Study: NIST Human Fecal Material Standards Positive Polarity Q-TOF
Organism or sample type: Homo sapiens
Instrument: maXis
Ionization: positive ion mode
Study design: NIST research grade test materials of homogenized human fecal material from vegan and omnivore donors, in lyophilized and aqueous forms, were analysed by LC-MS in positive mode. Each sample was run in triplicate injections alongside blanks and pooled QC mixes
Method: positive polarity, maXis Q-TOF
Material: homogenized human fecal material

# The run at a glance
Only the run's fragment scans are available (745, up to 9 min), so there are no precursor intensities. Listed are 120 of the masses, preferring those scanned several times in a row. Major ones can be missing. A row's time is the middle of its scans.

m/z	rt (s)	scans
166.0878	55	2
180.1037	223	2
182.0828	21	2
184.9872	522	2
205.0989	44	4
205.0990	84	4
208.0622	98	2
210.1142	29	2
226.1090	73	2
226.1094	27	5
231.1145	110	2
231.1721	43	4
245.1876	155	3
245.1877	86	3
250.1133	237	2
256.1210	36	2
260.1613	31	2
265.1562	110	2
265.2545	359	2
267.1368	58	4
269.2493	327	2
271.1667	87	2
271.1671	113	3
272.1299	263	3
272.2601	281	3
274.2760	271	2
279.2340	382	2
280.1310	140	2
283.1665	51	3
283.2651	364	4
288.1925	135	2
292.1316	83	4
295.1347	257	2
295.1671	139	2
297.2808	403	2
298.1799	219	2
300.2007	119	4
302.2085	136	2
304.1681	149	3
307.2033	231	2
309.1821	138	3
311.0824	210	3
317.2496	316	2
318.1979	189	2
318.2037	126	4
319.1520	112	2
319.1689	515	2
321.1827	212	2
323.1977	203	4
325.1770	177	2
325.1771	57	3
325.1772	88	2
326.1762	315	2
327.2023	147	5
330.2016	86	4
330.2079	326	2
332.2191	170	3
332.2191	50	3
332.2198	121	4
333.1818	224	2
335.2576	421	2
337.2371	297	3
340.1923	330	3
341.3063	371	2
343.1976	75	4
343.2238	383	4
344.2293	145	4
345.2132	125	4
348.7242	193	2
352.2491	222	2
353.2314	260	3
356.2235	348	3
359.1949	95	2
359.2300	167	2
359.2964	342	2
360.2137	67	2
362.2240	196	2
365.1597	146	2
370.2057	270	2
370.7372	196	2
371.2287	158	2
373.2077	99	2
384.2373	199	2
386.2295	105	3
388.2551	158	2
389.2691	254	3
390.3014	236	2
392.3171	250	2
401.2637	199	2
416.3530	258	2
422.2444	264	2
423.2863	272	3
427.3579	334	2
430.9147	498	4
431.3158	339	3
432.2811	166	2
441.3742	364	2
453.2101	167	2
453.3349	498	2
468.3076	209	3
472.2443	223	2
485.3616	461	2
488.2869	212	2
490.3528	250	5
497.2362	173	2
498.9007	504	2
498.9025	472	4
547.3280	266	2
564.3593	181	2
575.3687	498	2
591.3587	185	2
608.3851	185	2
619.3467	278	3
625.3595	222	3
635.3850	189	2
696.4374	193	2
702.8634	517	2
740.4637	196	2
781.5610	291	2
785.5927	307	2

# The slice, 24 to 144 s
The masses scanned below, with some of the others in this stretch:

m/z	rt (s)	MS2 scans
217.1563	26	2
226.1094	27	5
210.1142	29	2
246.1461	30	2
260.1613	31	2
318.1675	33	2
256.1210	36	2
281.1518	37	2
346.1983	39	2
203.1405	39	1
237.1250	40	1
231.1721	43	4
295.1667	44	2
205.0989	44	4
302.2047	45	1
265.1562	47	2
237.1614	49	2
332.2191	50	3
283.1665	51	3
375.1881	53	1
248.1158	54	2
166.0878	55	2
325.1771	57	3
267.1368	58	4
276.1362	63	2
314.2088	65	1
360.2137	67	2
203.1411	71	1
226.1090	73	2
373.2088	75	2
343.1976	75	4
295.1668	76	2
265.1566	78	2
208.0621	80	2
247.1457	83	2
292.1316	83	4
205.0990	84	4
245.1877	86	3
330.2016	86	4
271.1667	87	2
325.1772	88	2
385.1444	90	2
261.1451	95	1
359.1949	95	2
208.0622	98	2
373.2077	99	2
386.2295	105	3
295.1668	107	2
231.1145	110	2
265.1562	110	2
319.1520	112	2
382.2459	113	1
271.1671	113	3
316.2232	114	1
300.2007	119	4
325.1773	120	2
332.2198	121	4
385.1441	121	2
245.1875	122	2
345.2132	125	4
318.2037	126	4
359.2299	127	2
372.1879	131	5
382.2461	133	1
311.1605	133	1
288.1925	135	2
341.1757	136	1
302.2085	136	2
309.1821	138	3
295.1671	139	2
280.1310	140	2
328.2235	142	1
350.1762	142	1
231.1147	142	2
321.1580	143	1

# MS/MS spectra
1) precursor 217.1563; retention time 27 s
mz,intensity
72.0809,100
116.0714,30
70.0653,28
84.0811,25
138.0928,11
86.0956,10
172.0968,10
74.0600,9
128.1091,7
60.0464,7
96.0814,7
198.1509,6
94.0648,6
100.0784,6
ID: Ion C10H21N2O3+, likely [M+H]+ of C10H20N2O3; structure open. Confidence 0.92. Likely class: Carboxylic acids and derivatives.
Candidates for C10H20N2O3 [M+H]+, with the chance of each: Valylvaline, CC(C)C(N)C(=O)NC(C(=O)O)C(C)C (0.06); 2-[(3-amino-2-methylbutanoyl)amino]-3-methylbutanoic acid, CC(C)C(NC(=O)C(C)C(C)N)C(=O)O (0.04); something else (0.90)
Peak assignments: 172.0968 = C8H14NO3+; 138.0928 = C8H12NO+; 128.1091 = C7H14NO+; 116.0714 = C5H10NO2+; 96.0814 = C6H10N+; 94.0648 = C6H8N+; 86.0956 = C5H12N+; 84.0811 = C5H10N+; 74.0600 = C3H8NO+; 72.0809 = C4H10N+; 70.0653 = C4H8N+; 60.0464 = C2H6NO+

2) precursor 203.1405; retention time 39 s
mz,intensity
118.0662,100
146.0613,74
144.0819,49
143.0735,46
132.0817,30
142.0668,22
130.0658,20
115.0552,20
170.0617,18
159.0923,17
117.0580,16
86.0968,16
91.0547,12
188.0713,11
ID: [M+H]+ of C9H18N2O3; a weak lead is Ala-Leu, CC(C)CC(NC(=O)C(C)N)C(=O)O or something close to it. Much of the strong signal is not assigned to this ion.

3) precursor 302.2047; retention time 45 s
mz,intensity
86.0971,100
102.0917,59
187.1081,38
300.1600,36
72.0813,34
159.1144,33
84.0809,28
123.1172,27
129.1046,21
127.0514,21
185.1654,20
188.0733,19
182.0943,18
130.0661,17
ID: Fragments with one fitting formula: 129.1046 C6H13N2O+, 86.0971 C5H12N+, 84.0809 C5H10N+, 72.0813 C4H10N+. Possible markers: 86.0971 (leucine or isoleucine immonium), 84.0809 (lysine or pipecolate immonium). No confident formula. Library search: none.

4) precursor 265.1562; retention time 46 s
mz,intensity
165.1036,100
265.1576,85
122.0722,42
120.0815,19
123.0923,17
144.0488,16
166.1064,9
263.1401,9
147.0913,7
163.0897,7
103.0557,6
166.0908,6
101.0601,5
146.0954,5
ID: Tentative formulas, best first: C14H21N2O3+, score 0.35. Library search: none.

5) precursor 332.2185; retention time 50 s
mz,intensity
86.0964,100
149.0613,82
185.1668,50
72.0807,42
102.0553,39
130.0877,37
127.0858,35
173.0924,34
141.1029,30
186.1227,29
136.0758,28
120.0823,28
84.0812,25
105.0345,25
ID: Ion C15H30N3O5+, likely [M+H]+ of C15H29N3O5; structure open. A better scan would help confirm this. Confidence 0.87.
Candidates for C15H29N3O5 [M+H]+, with the chance of each: Val-Ile-Thr, CCC(C)C(NC(=O)C(N)C(C)C)C(=O)NC(C(=O)O)C(C)O (0.05); Val-Leu-Thr, CC(C)CC(NC(=O)C(N)C(C)C)C(=O)NC(C(=O)O)C(C)O (0.03); Leu-Ser-Ile, CCC(C)C(NC(=O)C(CO)NC(=O)C(N)CC(C)C)C(=O)O (0.03); Leu-Val-Thr, CC(C)CC(N)C(=O)NC(C(=O)NC(C(=O)O)C(C)O)C(C)C (0.03); something else (0.86)
Peak assignments: 185.1668 = C10H21N2O+; 173.0924 = C7H13N2O3+; 149.0613 = C9H9O2+; 141.1029 = C7H13N2O+; 136.0758 = C8H10NO+; 130.0877 = C6H12NO2+; 127.0858 = C6H11N2O+; 120.0823 = C8H10N+; 105.0345 = C7H5O+; 102.0553 = C4H8NO2+; 86.0964 = C5H12N+; 84.0812 = C5H10N+; 72.0807 = C4H10N+

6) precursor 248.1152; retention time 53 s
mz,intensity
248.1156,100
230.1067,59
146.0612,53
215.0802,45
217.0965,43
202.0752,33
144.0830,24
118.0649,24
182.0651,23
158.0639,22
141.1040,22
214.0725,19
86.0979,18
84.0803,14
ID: Ion C11H14N5O2+, likely [M+H]+ of C11H13N5O2; structure open. A better scan would help confirm this. Confidence 0.75.
Candidates for C11H13N5O2 [M+H]+, with the chance of each: CC(CO)c1cn2c3nc[nH]c3c(=O)n(C)c2n1 (in silico) (0.10); something else (0.90)
Peak assignments: 248.1156 = C11H14N5O2+ (precursor); 230.1067 = C11H12N5O+; 214.0725 = C10H8N5O+; 146.0612 = C9H8NO+; 118.0649 = C8H8N+; 84.0803 = C5H10N+

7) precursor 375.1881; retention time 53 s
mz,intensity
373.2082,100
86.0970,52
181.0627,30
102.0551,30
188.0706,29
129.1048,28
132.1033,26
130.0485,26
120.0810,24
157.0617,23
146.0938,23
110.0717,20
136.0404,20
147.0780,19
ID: Ion C15H27N4O7+, likely [M+H]+ of C15H26N4O7; structure open. Confidence 0.85.
Candidates for C15H26N4O7 [M+H]+, with the chance of each: Glu-Asn-Leu, CC(C)CC(NC(=O)C(CC(N)=O)NC(=O)C(N)CCC(=O)O)C(=O)O (0.07); Asn-Glu-Ile, CCC(C)C(NC(=O)C(CCC(=O)O)NC(=O)C(N)CC(N)=O)C(=O)O (0.07); something else (0.86)
Peak assignments: 181.0627 = C8H9N2O3+; 157.0617 = C6H9N2O3+; 147.0780 = C5H11N2O3+; 146.0938 = C5H12N3O2+; 136.0404 = C7H6NO2+; 132.1033 = C6H14NO2+; 129.1048 = C6H13N2O+; 120.0810 = C8H10N+; 110.0717 = C5H8N3+; 102.0551 = C4H8NO2+; 86.0970 = C5H12N+

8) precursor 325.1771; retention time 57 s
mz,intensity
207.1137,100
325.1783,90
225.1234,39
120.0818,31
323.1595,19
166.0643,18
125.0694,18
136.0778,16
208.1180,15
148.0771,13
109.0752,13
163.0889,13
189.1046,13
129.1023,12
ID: Tentative formulas, best first: C16H25N2O5+, score 0.27. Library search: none.

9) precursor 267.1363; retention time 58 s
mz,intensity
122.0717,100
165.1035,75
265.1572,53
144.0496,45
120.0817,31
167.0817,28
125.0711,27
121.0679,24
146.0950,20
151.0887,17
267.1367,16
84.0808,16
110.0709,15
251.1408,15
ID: Tentative composition C13H19N2O4+. Confidence 0.65.
Candidates for C13H18N2O4 [M+H]+, with the chance of each: H-Thr-Phe-OH, CC(O)C(N)C(=O)NC(Cc1ccccc1)C(=O)O (0.17); something else (0.83)
Peak assignments: 267.1367 = C13H19N2O4+ (precursor); 167.0817 = C8H11N2O2+; 165.1035 = C9H13N2O+; 151.0887 = C8H11N2O+; 125.0711 = C6H9N2O+; 120.0817 = C8H10N+; 84.0808 = C5H10N+

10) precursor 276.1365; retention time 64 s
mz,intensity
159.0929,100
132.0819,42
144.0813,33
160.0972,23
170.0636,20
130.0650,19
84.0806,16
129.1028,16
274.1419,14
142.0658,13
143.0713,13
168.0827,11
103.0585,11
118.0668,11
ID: Ion C14H18N3O3+, likely [M+H]+ of C14H17N3O3; structure open. Confidence 0.86. Likely class: Carboxylic acids and derivatives.
Candidates for C14H17N3O3 [M+H]+, with the chance of each: tryptophylalanine, CC(NC(=O)C(N)Cc1c[nH]c2ccccc12)C(=O)O (0.40); Alanyl-tryptophan, CC(N)C(=O)NC(Cc1c[nH]c2ccccc12)C(=O)O (0.17); NC(Cc1c[nH]c2ccccc12)C(=O)NCCC(=O)O (0.05); something else (0.38)
Peak assignments: 168.0827 = C12H10N+; 159.0929 = C10H11N2+; 144.0813 = C10H10N+; 143.0713 = C7H11O3+; 142.0658 = C10H8N+; 132.0819 = C9H10N+; 130.0650 = C9H8N+; 129.1028 = C6H13N2O+; 118.0668 = C8H8N+; 84.0806 = C5H10N+

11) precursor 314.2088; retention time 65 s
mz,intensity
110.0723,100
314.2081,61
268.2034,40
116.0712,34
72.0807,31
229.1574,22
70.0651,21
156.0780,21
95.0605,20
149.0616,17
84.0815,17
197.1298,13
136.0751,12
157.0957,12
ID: Tentative composition C15H28N3O4+. Confidence 0.54.
Peak assignments: 314.2081 = C15H28N3O4+ (precursor); 268.2034 = C14H26N3O2+; 229.1574 = C11H21N2O3+; 197.1298 = C10H17N2O2+; 156.0780 = C6H10N3O2+; 149.0616 = C9H9O2+; 136.0751 = C8H10NO+; 116.0712 = C5H10NO2+; 110.0723 = C5H8N3+; 95.0605 = C5H7N2+; 84.0815 = C5H10N+; 72.0807 = C4H10N+; 70.0651 = C4H8N+

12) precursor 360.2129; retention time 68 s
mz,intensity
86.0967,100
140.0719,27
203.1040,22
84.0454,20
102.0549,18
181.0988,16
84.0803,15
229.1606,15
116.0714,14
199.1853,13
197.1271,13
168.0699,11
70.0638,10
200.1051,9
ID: Tentative composition C16H30N3O6+. A better scan would help confirm this. Confidence 0.76.
Candidates for C16H29N3O6 [M+H]+, with the chance of each: Leu-Glu-Val, CC(C)CC(N)C(=O)NC(CCC(=O)O)C(=O)NC(C(=O)O)C(C)C (0.15); Ile-Glu-Val, CCC(C)C(N)C(=O)NC(CCC(=O)O)C(=O)NC(C(=O)O)C(C)C (0.07); Glu-Ile-Val, CCC(C)C(NC(=O)C(N)CCC(=O)O)C(=O)NC(C(=O)O)C(C)C (0.04); Leu-Asp-Ile, CCC(C)C(NC(=O)C(CC(=O)O)NC(=O)C(N)CC(C)C)C(=O)O (0.03); something else (0.71)
Peak assignments: 203.1040 = C8H15N2O4+; 200.1051 = C8H14N3O3+; 181.0988 = C9H13N2O2+; 140.0719 = C7H10NO2+; 116.0714 = C5H10NO2+; 102.0549 = C4H8NO2+; 86.0967 = C5H12N+; 84.0803 = C5H10N+; 84.0454 = C4H6NO+; 70.0638 = C4H8N+

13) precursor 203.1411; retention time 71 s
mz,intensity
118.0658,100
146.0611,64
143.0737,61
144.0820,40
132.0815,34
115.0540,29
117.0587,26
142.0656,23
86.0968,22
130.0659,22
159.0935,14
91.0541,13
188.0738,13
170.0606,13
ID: [M+H]+ of C9H18N2O3; a weak lead is Ala-Leu, CC(C)CC(NC(=O)C(C)N)C(=O)O or something close to it. Much of the strong signal is not assigned to this ion.

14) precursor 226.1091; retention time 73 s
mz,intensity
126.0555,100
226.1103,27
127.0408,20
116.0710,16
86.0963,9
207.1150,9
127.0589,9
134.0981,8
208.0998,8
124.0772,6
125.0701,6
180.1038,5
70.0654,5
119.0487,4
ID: Ion C11H16NO4+, likely [M+H]+ of C11H15NO4; structure open. Confidence 0.79.
Peak assignments: 226.1103 = C11H16NO4+ (precursor); 208.0998 = C11H14NO3+; 180.1038 = C10H14NO2+; 134.0981 = C9H12N+; 127.0408 = C6H7O3+; 126.0555 = C6H8NO2+; 124.0772 = C7H10NO+; 119.0487 = C8H7O+; 116.0710 = C5H10NO2+; 86.0963 = C5H12N+; 70.0654 = C4H8N+

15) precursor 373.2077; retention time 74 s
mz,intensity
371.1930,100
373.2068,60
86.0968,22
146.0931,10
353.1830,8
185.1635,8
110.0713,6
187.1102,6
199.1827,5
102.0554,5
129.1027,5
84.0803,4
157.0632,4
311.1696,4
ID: Ion C16H29N4O6+, likely [M+H]+ of C16H28N4O6; structure open.

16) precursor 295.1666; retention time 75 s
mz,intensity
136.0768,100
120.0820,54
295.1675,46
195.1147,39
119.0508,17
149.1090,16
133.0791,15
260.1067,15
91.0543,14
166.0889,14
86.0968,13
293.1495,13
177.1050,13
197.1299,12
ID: Ion C15H23N2O4+, likely [M+H]+ of C15H22N2O4; structure open. Confidence 0.82. Likely class: Carboxylic acids and derivatives.
Candidates for C15H22N2O4 [M+H]+, with the chance of each: H-Tyr-Ile-OH, CCC(C)C(NC(=O)C(N)Cc1ccc(O)cc1)C(=O)O (0.10); H-Tyr-Leu-OH, CC(C)CC(NC(=O)C(N)Cc1ccc(O)cc1)C(=O)O (0.05); something else (0.85)
Peak assignments: 295.1675 = C15H23N2O4+ (precursor); 197.1299 = C10H17N2O2+; 195.1147 = C10H15N2O2+; 177.1050 = C10H13N2O+; 166.0889 = C9H12NO2+; 149.1090 = C9H13N2+; 136.0768 = C8H10NO+; 120.0820 = C8H10N+; 119.0508 = C8H7O+; 91.0543 = C7H7+; 86.0968 = C5H12N+

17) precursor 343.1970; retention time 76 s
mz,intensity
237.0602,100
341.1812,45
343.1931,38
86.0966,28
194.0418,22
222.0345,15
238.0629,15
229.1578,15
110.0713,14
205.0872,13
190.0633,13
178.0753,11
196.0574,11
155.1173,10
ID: Fragments with one fitting formula: 86.0966 C5H12N+. Possible markers: 86.0966 (leucine or isoleucine immonium). No confident formula. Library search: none.

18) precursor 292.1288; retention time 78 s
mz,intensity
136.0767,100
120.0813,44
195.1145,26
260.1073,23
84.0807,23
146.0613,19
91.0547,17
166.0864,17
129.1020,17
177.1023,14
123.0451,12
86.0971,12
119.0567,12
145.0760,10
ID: Tentative composition C14H18N3O4+. A better scan would help confirm this. Confidence 0.81.
Candidates for C14H17N3O4 [M+H]+, with the chance of each: NC(CO)C(=O)NC(Cc1c[nH]c2ccccc12)C(=O)O (0.27); something else (0.73)
Peak assignments: 260.1073 = C13H14N3O3+; 195.1145 = C10H15N2O2+; 177.1023 = C10H13N2O+; 166.0864 = C9H12NO2+; 146.0613 = C9H8NO+; 145.0760 = C9H9N2+; 136.0767 = C8H10NO+; 129.1020 = C6H13N2O+; 123.0451 = C7H7O2+; 120.0813 = C8H10N+; 91.0547 = C7H7+; 86.0971 = C5H12N+; 84.0807 = C5H10N+

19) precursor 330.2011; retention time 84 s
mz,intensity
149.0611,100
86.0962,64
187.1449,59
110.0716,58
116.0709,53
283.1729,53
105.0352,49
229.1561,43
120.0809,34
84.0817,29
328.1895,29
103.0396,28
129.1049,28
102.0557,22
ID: Ion C15H28N3O5+, likely [M+H]+ of C15H27N3O5; structure open. A better scan would help confirm this. Confidence 0.89.
Peak assignments: 229.1561 = C11H21N2O3+; 187.1449 = C9H19N2O2+; 149.0611 = C9H9O2+; 129.1049 = C6H13N2O+; 120.0809 = C8H10N+; 116.0709 = C5H10NO2+; 110.0716 = C5H8N3+; 105.0352 = C7H5O+; 103.0396 = C4H7O3+; 102.0557 = C4H8NO2+; 86.0962 = C5H12N+; 84.0817 = C5H10N+

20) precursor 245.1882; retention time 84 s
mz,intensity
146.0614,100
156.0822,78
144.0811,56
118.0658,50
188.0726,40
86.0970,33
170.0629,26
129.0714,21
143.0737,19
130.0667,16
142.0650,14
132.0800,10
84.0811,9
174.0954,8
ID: Tentative composition C12H25N2O3+. A better scan would help confirm this. Much of the strong signal is not assigned to this ion.

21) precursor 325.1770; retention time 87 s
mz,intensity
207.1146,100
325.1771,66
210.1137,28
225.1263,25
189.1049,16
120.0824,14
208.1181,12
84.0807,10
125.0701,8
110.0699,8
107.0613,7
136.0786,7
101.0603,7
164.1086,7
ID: Tentative composition C16H25N2O5+. A better scan would help confirm this. Confidence 0.68.
Peak assignments: 325.1771 = C16H25N2O5+ (precursor); 225.1263 = C11H17N2O3+; 210.1137 = C11H16NO3+; 207.1146 = C11H15N2O2+; 189.1049 = C11H13N2O+; 164.1086 = C10H14NO+; 125.0701 = C6H9N2O+; 120.0824 = C8H10N+; 107.0613 = C6H7N2+; 101.0603 = C5H9O2+; 84.0807 = C5H10N+

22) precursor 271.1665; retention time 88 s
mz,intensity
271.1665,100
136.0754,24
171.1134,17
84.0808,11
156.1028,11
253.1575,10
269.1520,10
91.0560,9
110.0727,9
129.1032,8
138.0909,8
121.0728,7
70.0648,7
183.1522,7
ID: Ion C13H23N2O4+, likely [M+H]+ of C13H22N2O4; structure open. A better scan would help confirm this. Confidence 0.72.
Peak assignments: 271.1665 = C13H23N2O4+ (precursor); 253.1575 = C13H21N2O3+; 183.1522 = C10H19N2O+; 171.1134 = C8H15N2O2+; 156.1028 = C8H14NO2+; 138.0909 = C8H12NO+; 136.0754 = C8H10NO+; 129.1032 = C6H13N2O+; 91.0560 = C7H7+; 84.0808 = C5H10N+; 70.0648 = C4H8N+

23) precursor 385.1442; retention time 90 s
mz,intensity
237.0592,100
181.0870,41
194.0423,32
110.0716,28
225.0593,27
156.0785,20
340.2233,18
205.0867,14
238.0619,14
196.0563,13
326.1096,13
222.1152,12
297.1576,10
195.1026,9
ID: Tentative composition C17H25N2O6S+. A better scan would help confirm this. Confidence 0.66.
Peak assignments: 326.1096 = C15H20NO5S+; 237.0592 = C12H13O3S+; 225.0593 = C11H13O3S+; 205.0867 = C12H13O3+; 195.1026 = C11H15O3+; 181.0870 = C10H13O3+

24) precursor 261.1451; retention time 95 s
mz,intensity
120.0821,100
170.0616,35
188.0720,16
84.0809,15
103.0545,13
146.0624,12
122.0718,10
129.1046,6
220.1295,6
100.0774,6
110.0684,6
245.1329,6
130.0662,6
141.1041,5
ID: Fragments with one fitting formula: 120.0821 C8H10N+, 84.0809 C5H10N+. Possible markers: 120.0821 (phenylalanine immonium). No confident formula. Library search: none.

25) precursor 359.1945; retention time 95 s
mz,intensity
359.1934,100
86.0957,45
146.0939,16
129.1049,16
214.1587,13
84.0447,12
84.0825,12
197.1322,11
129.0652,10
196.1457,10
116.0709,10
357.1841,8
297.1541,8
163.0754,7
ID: Fragments with one fitting formula: 129.1049 C6H13N2O+, 116.0709 C5H10NO2+, 86.0957 C5H12N+, 84.0825 C5H10N+. Possible markers: 86.0957 (leucine or isoleucine immonium), 84.0825 (lysine or pipecolate immonium). No confident formula. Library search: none.

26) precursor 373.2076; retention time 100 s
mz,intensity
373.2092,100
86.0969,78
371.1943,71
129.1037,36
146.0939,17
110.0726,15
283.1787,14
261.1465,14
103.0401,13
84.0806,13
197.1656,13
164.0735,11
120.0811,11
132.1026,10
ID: Fragments with one fitting formula: 86.0969 C5H12N+, 84.0806 C5H10N+. Possible markers: 86.0969 (leucine or isoleucine immonium), 84.0806 (lysine or pipecolate immonium). Tentative formulas, best first: C16H29N4O6+, score 0.10. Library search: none.

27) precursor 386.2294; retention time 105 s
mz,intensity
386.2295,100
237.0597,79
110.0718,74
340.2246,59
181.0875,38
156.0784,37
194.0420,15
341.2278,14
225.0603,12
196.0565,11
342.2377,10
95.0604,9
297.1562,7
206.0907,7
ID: Tentative composition C18H32N3O6+. A better scan would help confirm this. Confidence 0.75.
Peak assignments: 386.2295 = C18H32N3O6+ (precursor); 342.2377 = C17H32N3O4+; 340.2246 = C17H30N3O4+; 196.0565 = C4H10N3O6+; 194.0420 = C4H8N3O6+; 181.0875 = C10H13O3+; 156.0784 = C6H10N3O2+; 110.0718 = C5H8N3+; 95.0604 = C5H7N2+

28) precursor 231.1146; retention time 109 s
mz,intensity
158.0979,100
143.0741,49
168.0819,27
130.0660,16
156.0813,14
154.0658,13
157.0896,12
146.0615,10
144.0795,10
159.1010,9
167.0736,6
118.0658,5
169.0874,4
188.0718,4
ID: C13H14N2O2, seen as [M+H]+. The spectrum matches Tetrahydroharman-3-carboxylic acid, CC1NC(C(=O)O)Cc2c1[nH]c1ccccc21 (MSI level 2). Compound class: Harmala alkaloids.
Peak assignments: 188.0718 = C11H10NO2+; 168.0819 = C12H10N+; 158.0979 = C11H12N+; 156.0813 = C11H10N+; 154.0658 = C11H8N+; 146.0615 = C9H8NO+; 130.0660 = C9H8N+ indolylmethyl (quinolinium); 118.0658 = C8H8N+

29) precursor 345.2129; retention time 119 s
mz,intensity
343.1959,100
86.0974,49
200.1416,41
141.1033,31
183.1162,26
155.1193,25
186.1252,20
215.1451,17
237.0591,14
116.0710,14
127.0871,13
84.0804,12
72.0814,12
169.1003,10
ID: Ion C15H29N4O5+, likely [M+H]+ of C15H28N4O5; structure open. Confidence 0.96.
Peak assignments: 200.1416 = C9H18N3O2+; 186.1252 = C8H16N3O2+; 169.1003 = C8H13N2O2+; 155.1193 = C8H15N2O+; 141.1033 = C7H13N2O+; 127.0871 = C6H11N2O+; 116.0710 = C5H10NO2+; 86.0974 = C5H12N+; 84.0804 = C5H10N+; 72.0814 = C4H10N+

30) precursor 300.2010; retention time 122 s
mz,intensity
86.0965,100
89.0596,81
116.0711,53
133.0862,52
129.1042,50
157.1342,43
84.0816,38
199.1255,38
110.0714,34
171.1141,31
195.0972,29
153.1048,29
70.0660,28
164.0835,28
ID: Tentative composition C13H26N5O3+. The call may need more than this one scan. Confidence 0.63.
Peak assignments: 171.1141 = C8H15N2O2+; 164.0835 = C8H10N3O+; 157.1342 = C8H17N2O+; 153.1048 = C8H13N2O+; 129.1042 = C6H13N2O+; 116.0711 = C5H10NO2+; 110.0714 = C5H8N3+; 86.0965 = C5H12N+; 84.0816 = C5H10N+; 70.0660 = C4H8N+

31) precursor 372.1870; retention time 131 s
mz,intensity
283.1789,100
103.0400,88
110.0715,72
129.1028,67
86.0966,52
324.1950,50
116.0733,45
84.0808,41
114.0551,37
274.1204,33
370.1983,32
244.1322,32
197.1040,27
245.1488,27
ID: Fragments with one fitting formula: 116.0733 C5H10NO2+, 86.0966 C5H12N+, 84.0808 C5H10N+. Possible markers: 86.0966 (leucine or isoleucine immonium), 84.0808 (lysine or pipecolate immonium). No confident formula. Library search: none.

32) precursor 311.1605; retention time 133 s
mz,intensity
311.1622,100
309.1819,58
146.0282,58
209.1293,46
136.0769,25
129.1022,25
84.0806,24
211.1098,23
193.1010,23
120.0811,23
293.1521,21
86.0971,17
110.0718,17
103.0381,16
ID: Neutral losses: H2O to 293.1521. Fragments with one fitting formula: 103.0381 C4H7O3+, 86.0971 C5H12N+, 84.0806 C5H10N+. Possible markers: 86.0971 (leucine or isoleucine immonium), 84.0806 (lysine or pipecolate immonium). No confident formula. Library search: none.

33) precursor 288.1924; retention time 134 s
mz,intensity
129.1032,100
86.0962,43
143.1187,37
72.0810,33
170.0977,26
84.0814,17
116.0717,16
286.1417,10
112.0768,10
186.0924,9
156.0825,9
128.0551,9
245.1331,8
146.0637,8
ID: Ion C13H26N3O4+, likely [M+H]+ of C13H25N3O4; structure open. Confidence 0.87.
Peak assignments: 170.0977 = C12H12N+; 156.0825 = C11H10N+; 143.1187 = C7H15N2O+; 129.1032 = C6H13N2O+; 116.0717 = C5H10NO2+; 112.0768 = C6H10NO+; 86.0962 = C5H12N+; 84.0814 = C5H10N+; 72.0810 = C4H10N+

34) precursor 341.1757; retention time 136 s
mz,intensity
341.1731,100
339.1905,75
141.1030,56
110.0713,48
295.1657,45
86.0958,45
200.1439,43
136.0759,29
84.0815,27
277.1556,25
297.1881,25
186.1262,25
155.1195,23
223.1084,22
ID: Tentative composition C16H25N2O6+. A better scan would help confirm this. Confidence 0.64.
Peak assignments: 341.1731 = C16H25N2O6+ (precursor); 295.1657 = C15H23N2O4+; 277.1556 = C15H21N2O3+; 223.1084 = C11H15N2O3+; 200.1439 = C14H18N+; 155.1195 = C8H15N2O+; 141.1030 = C7H13N2O+; 136.0759 = C8H10NO+; 86.0958 = C5H12N+; 84.0815 = C5H10N+

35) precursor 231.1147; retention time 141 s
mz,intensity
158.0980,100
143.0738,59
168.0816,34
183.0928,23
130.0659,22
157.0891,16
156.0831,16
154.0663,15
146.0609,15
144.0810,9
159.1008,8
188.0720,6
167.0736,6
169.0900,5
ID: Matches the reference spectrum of Tetrahydroharman-3-carboxylic acid. Formula C13H14N2O2, ion [M+H]+, structure CC1NC(C(=O)O)Cc2c1[nH]c1ccccc21. Belongs to Harmala alkaloids.
Peak assignments: 188.0720 = C11H10NO2+; 168.0816 = C12H10N+; 158.0980 = C11H12N+; 156.0831 = C11H10N+; 154.0663 = C11H8N+; 146.0609 = C9H8NO+; 144.0810 = C10H10N+; 130.0659 = C9H8N+ indolylmethyl (quinolinium)

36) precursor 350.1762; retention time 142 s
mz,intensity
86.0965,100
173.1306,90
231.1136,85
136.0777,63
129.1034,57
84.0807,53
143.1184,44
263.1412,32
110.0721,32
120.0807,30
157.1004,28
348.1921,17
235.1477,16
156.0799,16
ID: Fragments with one fitting formula: 86.0965 C5H12N+, 84.0807 C5H10N+. Possible markers: 86.0965 (leucine or isoleucine immonium), 84.0807 (lysine or pipecolate immonium). Tentative formulas, best first: C14H28N3O5S+, score 0.09. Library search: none.

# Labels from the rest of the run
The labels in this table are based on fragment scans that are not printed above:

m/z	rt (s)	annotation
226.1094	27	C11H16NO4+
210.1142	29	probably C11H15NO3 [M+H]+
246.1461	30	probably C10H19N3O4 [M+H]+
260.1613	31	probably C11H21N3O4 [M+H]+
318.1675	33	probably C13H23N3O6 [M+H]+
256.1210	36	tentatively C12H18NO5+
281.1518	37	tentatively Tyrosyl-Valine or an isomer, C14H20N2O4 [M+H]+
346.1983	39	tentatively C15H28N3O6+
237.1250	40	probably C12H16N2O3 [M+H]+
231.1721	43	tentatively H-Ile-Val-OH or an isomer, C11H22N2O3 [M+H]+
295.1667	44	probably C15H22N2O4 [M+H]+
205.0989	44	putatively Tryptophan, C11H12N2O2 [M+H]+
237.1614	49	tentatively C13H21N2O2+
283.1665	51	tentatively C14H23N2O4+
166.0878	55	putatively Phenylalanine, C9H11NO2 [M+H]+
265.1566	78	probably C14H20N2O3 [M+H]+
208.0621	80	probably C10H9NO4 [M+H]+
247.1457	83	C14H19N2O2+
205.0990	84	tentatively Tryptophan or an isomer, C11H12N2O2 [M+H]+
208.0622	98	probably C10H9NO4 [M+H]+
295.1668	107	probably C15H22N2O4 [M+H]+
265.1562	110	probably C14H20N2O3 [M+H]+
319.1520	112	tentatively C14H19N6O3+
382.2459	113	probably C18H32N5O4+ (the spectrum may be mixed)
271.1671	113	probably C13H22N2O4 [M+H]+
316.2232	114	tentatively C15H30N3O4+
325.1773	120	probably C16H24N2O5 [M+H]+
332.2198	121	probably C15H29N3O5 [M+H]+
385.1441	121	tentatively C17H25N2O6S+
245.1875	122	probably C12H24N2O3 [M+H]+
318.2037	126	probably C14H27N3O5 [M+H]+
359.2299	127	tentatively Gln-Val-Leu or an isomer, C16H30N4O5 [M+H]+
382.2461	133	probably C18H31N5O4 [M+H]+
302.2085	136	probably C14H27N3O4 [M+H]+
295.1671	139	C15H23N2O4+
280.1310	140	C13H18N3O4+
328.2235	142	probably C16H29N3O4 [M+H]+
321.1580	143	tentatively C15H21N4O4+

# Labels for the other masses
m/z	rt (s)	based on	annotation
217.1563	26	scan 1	probably C10H20N2O3 [M+H]+
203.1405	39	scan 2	tentatively Ala-Leu or an isomer, C9H18N2O3 [M+H]+ (the spectrum may be mixed)
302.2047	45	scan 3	unknown
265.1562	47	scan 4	unknown
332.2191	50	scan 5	probably C15H29N3O5 [M+H]+
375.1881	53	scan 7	probably C15H26N4O7 [M+H]+
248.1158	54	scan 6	probably C11H13N5O2 [M+H]+
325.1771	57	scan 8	unknown
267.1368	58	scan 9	tentatively C13H19N2O4+
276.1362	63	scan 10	probably C14H17N3O3 [M+H]+
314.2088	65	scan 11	tentatively C15H28N3O4+
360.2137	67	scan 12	tentatively C16H30N3O6+
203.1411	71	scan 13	tentatively Ala-Leu or an isomer, C9H18N2O3 [M+H]+ (the spectrum may be mixed)
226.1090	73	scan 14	probably C11H15NO4 [M+H]+
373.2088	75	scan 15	probably C16H28N4O6 [M+H]+
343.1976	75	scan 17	unknown
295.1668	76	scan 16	probably C15H22N2O4 [M+H]+
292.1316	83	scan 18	tentatively C14H18N3O4+
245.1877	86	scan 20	tentatively C12H25N2O3+ (the spectrum may be mixed)
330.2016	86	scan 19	probably C15H27N3O5 [M+H]+
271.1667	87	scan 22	probably C13H22N2O4 [M+H]+
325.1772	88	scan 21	tentatively C16H25N2O5+
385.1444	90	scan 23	tentatively C17H25N2O6S+
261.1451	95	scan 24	unknown
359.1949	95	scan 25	unknown
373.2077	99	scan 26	unknown
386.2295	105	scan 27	tentatively C18H32N3O6+
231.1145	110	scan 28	putatively Tetrahydroharman-3-carboxylic acid, C13H14N2O2 [M+H]+
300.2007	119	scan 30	tentatively C13H26N5O3+
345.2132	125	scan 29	probably C15H28N4O5 [M+H]+
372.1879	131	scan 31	unknown
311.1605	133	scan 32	unknown
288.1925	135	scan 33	probably C13H25N3O4 [M+H]+
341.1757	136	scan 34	tentatively C16H25N2O6+
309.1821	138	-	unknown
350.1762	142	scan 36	unknown
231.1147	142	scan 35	putatively Tetrahydroharman-3-carboxylic acid, C13H14N2O2 [M+H]+